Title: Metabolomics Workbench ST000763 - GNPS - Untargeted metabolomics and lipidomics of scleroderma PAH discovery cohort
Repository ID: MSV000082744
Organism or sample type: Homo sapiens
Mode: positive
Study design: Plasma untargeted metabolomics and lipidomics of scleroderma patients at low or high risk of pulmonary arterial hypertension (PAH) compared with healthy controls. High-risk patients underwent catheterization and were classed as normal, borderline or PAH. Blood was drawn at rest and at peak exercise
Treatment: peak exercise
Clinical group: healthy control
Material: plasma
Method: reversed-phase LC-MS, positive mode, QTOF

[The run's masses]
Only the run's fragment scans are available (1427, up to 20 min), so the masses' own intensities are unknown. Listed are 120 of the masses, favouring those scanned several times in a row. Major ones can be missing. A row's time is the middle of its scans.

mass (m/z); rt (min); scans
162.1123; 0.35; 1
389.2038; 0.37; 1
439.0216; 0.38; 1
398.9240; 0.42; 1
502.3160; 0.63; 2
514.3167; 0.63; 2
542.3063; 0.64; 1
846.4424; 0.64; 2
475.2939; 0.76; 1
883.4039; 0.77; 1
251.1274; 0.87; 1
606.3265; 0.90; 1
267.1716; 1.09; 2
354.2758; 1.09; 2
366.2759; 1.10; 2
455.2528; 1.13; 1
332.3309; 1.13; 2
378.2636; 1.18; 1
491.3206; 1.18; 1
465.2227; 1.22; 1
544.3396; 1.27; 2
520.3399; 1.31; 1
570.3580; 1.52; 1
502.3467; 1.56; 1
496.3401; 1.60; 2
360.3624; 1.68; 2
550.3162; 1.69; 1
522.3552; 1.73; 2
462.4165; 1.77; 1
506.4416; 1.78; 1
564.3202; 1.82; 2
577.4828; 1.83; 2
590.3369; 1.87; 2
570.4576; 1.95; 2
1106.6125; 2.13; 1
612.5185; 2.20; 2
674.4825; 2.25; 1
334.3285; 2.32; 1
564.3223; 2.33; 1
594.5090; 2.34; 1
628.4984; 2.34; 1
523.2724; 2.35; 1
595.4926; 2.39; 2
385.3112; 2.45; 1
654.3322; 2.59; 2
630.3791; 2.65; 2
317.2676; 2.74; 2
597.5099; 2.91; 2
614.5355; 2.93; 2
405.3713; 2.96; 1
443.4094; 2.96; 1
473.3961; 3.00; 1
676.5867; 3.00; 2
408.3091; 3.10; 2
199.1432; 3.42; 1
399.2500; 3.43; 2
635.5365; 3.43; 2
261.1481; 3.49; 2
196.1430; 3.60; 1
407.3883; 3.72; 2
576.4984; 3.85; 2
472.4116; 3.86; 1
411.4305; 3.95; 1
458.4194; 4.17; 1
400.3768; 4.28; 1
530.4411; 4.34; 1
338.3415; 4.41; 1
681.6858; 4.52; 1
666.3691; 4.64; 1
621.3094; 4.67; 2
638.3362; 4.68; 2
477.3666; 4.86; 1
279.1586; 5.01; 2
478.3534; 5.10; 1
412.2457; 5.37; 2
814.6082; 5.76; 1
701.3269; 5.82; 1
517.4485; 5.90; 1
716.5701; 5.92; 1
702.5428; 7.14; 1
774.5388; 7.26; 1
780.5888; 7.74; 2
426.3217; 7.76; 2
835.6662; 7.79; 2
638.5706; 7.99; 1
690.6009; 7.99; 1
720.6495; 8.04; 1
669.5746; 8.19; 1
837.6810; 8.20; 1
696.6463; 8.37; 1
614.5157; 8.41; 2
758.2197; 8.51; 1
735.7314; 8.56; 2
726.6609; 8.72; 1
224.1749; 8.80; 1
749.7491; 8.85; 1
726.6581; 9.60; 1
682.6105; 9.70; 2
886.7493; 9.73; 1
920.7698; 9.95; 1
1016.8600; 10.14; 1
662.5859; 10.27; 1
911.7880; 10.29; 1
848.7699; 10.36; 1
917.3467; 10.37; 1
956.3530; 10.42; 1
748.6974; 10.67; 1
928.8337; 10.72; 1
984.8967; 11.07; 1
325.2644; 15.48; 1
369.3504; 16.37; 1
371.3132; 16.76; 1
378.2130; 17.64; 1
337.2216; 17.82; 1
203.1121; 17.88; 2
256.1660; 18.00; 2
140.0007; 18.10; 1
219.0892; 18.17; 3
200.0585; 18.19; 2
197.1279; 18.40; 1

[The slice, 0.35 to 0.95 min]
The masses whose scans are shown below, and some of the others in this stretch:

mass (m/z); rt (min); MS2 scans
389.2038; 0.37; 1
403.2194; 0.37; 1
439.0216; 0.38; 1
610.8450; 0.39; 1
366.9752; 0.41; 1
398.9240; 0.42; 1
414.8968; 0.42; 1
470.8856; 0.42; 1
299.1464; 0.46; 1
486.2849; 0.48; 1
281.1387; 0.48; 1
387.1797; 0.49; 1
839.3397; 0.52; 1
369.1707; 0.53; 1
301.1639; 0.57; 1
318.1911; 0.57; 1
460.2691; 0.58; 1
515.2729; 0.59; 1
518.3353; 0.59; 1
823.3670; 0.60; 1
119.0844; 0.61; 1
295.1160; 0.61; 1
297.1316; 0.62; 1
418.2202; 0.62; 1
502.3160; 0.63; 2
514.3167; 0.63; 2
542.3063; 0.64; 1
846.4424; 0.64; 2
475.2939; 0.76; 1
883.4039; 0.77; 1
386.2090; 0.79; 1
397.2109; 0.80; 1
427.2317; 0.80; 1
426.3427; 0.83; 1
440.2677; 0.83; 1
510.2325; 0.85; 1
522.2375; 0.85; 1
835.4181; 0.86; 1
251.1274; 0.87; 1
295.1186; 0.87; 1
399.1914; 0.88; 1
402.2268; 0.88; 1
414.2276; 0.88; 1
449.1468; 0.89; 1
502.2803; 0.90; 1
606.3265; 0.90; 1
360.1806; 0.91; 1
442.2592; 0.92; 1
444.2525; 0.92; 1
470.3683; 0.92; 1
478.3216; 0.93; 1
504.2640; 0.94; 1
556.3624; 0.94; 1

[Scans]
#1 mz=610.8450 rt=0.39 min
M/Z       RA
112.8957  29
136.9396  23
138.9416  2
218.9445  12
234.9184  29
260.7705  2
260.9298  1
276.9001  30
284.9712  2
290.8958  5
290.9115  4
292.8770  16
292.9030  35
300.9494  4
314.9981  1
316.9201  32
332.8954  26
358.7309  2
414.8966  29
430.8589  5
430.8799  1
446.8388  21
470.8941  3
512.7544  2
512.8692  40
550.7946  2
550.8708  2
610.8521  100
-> Likely inorganic or metal-containing ion. A better scan would help confirm this.

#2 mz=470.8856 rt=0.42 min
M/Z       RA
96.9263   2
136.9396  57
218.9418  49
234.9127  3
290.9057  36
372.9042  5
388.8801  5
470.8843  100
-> Likely inorganic or metal-containing ion.

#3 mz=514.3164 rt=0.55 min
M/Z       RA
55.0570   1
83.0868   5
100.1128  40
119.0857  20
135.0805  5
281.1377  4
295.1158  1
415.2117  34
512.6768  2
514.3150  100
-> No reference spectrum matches. Ranked ion formulas (unconfirmed): C30H44NO6+ 0.59. Under C30H44NO6+: peaks explained: 415.2117 C24H31O6+, 281.1377 C15H21O5+, 135.0805 C9H11O+, 119.0857 C9H11+, 100.1128 C6H14N+.

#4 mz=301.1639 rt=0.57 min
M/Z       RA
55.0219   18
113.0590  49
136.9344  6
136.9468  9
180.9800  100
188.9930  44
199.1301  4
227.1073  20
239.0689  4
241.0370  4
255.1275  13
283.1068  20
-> Best ion formula, uncertain: C15H25O6+. A better scan would help confirm this.

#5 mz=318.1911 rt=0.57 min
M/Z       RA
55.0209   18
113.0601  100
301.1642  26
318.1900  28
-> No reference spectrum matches. Ranked ion formulas (unconfirmed): C15H28NO6+ 0.80. Under C15H28NO6+: assigned ions: 301.1642 C15H25O6+, 113.0601 C6H9O2+. Neutral losses: NH3 to 301.1642.

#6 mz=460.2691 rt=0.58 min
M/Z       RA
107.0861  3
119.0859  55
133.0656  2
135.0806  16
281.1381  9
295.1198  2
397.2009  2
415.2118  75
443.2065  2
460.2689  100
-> Best ion formula, uncertain: C26H38NO6+.
Annotated peaks: 119.0859 = C9H11+ | 135.0806 = C9H11O+ | 281.1381 = C15H21O5+ | 415.2118 = C24H31O6+ | 460.2689 = C26H38NO6+ precursor

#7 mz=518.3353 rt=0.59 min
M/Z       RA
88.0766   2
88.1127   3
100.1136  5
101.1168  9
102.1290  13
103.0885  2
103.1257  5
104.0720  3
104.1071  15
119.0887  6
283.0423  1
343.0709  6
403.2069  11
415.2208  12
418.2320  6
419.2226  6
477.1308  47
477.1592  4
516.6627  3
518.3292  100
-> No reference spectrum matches. No confident formula. Fragments with one fitting formula: 104.1071 C5H14NO+, 88.1127 C5H14N+.

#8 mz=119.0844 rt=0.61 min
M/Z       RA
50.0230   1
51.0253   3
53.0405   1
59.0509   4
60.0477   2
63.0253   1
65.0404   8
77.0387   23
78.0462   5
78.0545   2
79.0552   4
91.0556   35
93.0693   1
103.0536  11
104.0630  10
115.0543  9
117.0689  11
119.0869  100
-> Composition C9H11+; not identified further.

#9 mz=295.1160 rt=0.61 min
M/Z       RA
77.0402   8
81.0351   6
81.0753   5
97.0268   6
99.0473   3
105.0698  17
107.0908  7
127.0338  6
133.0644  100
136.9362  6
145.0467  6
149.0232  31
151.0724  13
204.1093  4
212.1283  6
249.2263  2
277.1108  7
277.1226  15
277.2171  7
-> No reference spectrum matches. No confident formula. Neutral losses: C6H10O5 to 133.0644. Fragments with one fitting formula: 105.0698 C8H9+.

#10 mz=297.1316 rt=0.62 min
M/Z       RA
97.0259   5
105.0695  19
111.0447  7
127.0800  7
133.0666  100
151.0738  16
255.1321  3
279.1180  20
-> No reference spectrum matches. No confident formula. Neutral losses: C6H10O4 to 151.0738. Fragments with one fitting formula: 111.0447 C6H7O2+, 105.0695 C8H9+.

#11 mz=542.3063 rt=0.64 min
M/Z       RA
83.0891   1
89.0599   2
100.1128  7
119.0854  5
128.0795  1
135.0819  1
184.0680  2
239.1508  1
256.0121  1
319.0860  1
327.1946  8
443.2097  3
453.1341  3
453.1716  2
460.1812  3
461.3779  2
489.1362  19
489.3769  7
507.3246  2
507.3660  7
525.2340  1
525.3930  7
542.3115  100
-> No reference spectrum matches. No confident formula. Fragments with one fitting formula: 119.0854 C9H11+, 100.1128 C6H14N+, 89.0599 C4H9O2+.

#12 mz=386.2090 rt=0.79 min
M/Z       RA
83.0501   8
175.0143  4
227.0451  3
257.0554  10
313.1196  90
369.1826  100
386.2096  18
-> Best ion formula, uncertain: C19H33NO5P+.
Annotated peaks: 83.0501 = C5H7O+ | 313.1196 = C15H22O5P+ | 369.1826 = C19H30O5P+ | 386.2096 = C19H33NO5P+ precursor

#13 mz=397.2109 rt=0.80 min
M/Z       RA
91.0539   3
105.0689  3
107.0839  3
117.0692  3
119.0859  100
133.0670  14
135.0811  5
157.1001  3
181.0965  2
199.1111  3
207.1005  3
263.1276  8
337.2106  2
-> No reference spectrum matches. No confident formula. Fragments with one fitting formula: 135.0811 C9H11O+, 119.0859 C9H11+.

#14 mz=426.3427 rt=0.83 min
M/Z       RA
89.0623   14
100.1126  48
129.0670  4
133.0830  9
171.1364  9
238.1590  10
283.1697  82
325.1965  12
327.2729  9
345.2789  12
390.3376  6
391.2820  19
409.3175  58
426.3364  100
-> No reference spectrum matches. No confident formula. Neutral losses: NH3 to 409.3175. Fragments with one fitting formula: 100.1126 C6H14N+.

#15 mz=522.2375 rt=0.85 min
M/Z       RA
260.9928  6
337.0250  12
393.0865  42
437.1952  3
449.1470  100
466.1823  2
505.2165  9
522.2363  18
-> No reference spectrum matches. Ranked ion formulas (unconfirmed): C23H42NO8P2+ 0.09.

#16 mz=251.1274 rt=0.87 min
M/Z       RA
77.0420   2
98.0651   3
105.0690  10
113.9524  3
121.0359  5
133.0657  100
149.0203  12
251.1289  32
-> C14H19O4+; most likely C14H18O4 as [M+H]+. No structure assigned. Likely class: Benzene and substituted derivatives.
Annotated peaks: 105.0690 = C8H9+ | 133.0657 = C9H9O+ | 251.1289 = C14H19O4+ precursor

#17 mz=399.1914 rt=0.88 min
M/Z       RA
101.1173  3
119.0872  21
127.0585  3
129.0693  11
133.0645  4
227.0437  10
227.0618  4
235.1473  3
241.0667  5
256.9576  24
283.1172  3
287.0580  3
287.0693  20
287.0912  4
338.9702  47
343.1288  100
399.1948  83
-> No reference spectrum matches. No confident formula. Neutral losses: C4H8 to 343.1288. Fragments with one fitting formula: 129.0693 C10H9+.

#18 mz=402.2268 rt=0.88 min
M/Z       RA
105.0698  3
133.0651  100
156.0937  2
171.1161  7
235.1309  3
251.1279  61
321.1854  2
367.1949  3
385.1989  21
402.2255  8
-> Best ion formula, uncertain: C23H32NO5+.
Annotated peaks: 133.0651 = C9H9O+ | 171.1161 = C13H15+ | 251.1279 = C14H19O4+ | 385.1989 = C23H29O5+ | 402.2255 = C23H32NO5+ precursor

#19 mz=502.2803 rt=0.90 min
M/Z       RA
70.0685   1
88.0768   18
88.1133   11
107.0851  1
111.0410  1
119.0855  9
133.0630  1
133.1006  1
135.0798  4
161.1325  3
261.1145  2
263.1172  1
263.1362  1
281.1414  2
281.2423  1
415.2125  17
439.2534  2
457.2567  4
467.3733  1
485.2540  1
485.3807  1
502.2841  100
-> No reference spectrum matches. No confident formula. Fragments with one fitting formula: 161.1325 C12H17+, 133.1006 C10H13+, 119.0855 C9H11+, 88.0768 C4H10NO+.

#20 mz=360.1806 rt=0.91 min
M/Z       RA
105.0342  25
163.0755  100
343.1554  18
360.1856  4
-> Tentatively Di(propylene glycol) dibenzoate, CC(COCC(C)OC(=O)c1ccccc1)OC(=O)c1ccccc1 or a related isomer (C20H22O5, [M+NH4]+).
Structure candidates for C20H22O5 [M+NH4]+, most likely first: Di(propylene glycol) dibenzoate, CC(COCC(C)OC(=O)c1ccccc1)OC(=O)c1ccccc1 (40%) | 3-(3-benzoyloxypropoxy)propyl benzoate, O=C(OCCCOCCCOC(=O)c1ccccc1)c1ccccc1 (8%) | 2-(2-benzoyloxypropoxy)propyl benzoate, CC(COC(=O)c1ccccc1)OCC(C)OC(=O)c1ccccc1 (4%) | 2-(1-benzoyloxypropan-2-yloxy)propyl benzoate, CC(COC(=O)c1ccccc1)OC(C)COC(=O)c1ccccc1 (3%) | none of these (45%)
Annotated peaks: 105.0342 = C7H5O+ | 163.0755 = C10H11O2+ | 343.1554 = C20H23O5+

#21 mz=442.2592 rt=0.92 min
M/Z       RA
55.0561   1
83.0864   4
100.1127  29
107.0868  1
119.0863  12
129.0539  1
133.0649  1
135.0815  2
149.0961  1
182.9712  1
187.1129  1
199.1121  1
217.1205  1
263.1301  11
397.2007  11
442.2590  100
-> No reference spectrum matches. Ranked ion formulas (unconfirmed): C26H36NO5+ 0.71. Under C26H36NO5+: peaks explained: 397.2007 C24H29O5+, 135.0815 C9H11O+, 129.0539 C6H9O3+, 119.0863 C9H11+, 100.1127 C6H14N+, 83.0864 C6H11+. Neutral losses: C2H7N to 397.2007.

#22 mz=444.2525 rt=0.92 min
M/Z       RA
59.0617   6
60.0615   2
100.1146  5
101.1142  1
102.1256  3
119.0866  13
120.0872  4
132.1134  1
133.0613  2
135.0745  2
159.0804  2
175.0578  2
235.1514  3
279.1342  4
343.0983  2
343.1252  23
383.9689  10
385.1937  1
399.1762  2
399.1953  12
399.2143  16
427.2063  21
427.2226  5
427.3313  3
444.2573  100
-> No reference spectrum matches. No confident formula. Neutral losses: C2H7N to 399.1953. Fragments with one fitting formula: 119.0866 C9H11+.

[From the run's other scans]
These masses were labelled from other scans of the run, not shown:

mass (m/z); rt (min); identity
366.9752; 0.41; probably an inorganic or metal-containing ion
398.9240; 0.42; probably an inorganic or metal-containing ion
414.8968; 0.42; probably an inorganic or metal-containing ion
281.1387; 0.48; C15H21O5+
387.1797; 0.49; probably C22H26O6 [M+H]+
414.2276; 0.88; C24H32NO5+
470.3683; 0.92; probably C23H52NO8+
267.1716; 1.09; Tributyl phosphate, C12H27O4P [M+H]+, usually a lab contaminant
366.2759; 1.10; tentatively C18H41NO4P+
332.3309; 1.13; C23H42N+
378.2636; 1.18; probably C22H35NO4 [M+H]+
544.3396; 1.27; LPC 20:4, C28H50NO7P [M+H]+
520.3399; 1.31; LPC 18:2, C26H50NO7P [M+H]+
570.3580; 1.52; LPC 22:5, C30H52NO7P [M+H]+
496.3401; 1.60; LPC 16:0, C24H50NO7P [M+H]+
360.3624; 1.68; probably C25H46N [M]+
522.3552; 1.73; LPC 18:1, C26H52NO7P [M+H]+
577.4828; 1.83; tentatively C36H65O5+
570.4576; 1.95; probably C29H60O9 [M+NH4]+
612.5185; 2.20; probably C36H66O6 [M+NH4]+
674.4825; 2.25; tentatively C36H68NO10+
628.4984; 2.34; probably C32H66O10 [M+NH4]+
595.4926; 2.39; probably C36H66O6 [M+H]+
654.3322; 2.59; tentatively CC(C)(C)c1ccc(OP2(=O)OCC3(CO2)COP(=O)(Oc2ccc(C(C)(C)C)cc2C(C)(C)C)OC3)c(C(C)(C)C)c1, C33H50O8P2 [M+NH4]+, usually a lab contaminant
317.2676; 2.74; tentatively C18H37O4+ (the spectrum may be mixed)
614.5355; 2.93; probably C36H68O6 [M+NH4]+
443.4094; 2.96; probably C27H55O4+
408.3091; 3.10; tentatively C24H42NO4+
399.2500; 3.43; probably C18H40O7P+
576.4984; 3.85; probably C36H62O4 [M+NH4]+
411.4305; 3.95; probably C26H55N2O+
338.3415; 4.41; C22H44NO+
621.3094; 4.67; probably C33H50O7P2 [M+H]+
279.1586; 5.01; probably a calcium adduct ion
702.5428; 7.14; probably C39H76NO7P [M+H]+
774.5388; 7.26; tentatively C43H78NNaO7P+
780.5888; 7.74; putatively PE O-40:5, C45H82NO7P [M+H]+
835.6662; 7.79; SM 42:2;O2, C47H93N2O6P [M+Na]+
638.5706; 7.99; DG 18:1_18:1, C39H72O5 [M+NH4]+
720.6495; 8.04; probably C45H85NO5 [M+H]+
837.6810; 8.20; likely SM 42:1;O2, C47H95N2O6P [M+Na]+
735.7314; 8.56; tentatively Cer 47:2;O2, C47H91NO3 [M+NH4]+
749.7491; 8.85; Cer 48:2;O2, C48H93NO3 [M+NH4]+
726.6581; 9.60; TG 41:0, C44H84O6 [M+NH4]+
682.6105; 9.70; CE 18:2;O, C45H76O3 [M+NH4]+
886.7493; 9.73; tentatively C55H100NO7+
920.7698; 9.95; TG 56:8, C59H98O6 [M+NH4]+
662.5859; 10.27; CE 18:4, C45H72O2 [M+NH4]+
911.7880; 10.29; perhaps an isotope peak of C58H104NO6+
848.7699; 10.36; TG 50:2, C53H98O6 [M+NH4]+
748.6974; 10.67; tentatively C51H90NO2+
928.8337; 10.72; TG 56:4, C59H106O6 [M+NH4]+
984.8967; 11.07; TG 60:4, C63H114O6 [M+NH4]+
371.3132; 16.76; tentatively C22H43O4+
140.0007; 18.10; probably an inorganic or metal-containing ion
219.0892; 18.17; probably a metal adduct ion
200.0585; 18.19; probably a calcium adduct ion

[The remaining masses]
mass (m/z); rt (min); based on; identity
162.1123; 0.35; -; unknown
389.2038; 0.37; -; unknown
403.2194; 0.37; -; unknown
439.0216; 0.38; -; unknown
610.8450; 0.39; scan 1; probably an inorganic or metal-containing ion
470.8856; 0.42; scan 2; probably an inorganic or metal-containing ion
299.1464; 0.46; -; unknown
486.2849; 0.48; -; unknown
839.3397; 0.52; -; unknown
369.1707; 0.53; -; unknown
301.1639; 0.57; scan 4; tentatively C15H25O6+
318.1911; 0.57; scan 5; unknown
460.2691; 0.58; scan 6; tentatively C26H38NO6+
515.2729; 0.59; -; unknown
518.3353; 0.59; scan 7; unknown
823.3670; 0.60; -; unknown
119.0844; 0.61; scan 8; probably C9H11+
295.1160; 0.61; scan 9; unknown
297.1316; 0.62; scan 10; unknown
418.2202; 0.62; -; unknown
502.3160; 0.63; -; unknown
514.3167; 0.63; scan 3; unknown
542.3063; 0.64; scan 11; unknown
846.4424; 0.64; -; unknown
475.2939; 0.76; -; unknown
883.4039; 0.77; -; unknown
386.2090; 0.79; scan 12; tentatively C19H33NO5P+
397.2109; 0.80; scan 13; unknown
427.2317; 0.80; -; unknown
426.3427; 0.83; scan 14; unknown
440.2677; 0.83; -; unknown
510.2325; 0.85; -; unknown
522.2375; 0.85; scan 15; unknown
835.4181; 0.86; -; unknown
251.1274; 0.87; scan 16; probably C14H18O4 [M+H]+
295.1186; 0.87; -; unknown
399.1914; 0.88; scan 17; unknown
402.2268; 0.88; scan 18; tentatively C23H32NO5+
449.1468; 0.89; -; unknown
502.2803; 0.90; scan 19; unknown
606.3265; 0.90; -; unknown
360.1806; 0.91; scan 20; tentatively Di(propylene glycol) dibenzoate or an isomer, C20H22O5 [M+NH4]+, usually a lab contaminant
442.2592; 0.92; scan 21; unknown
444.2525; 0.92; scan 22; unknown
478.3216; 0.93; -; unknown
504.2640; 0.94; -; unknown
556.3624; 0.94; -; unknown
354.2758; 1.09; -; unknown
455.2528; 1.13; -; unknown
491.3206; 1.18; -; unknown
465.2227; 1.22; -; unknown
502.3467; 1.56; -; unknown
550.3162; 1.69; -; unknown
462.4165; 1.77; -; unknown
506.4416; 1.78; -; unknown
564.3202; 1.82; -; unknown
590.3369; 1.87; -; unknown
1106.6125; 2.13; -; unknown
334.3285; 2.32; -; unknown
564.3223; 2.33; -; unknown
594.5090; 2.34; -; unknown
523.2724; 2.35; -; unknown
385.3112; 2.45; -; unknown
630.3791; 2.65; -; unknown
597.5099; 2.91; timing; probably [M+H]+ of the molecule that gives 614.5355 (C36H68O6)
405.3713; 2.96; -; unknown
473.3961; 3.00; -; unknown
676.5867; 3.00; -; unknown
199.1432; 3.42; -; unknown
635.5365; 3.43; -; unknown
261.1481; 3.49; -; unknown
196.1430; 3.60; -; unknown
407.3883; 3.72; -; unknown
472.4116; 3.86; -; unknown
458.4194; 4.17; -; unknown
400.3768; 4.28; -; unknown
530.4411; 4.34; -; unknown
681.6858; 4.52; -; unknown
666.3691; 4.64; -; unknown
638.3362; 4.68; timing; probably [M+NH4]+ of the molecule that gives 621.3094 (C33H50O7P2)
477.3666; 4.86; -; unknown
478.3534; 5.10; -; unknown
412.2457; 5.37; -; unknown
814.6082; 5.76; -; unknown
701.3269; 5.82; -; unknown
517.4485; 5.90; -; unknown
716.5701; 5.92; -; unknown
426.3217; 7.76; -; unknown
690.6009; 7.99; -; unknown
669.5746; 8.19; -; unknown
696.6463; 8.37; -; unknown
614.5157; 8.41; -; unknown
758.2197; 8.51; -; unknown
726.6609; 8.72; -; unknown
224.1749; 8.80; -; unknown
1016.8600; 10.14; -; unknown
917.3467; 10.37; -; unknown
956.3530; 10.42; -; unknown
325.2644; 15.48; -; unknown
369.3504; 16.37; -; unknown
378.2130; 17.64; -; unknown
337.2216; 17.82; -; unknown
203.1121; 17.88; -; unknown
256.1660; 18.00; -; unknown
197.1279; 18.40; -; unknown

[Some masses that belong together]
- At 2.93 min, 2 masses probably come from one molecule, C36H68O6: 614.5355 [M+NH4]+ and 597.5099 [M+H]+.
- At 4.67 min, 2 masses probably come from one molecule, C33H50O7P2: 621.3094 [M+H]+ and 638.3362 [M+NH4]+.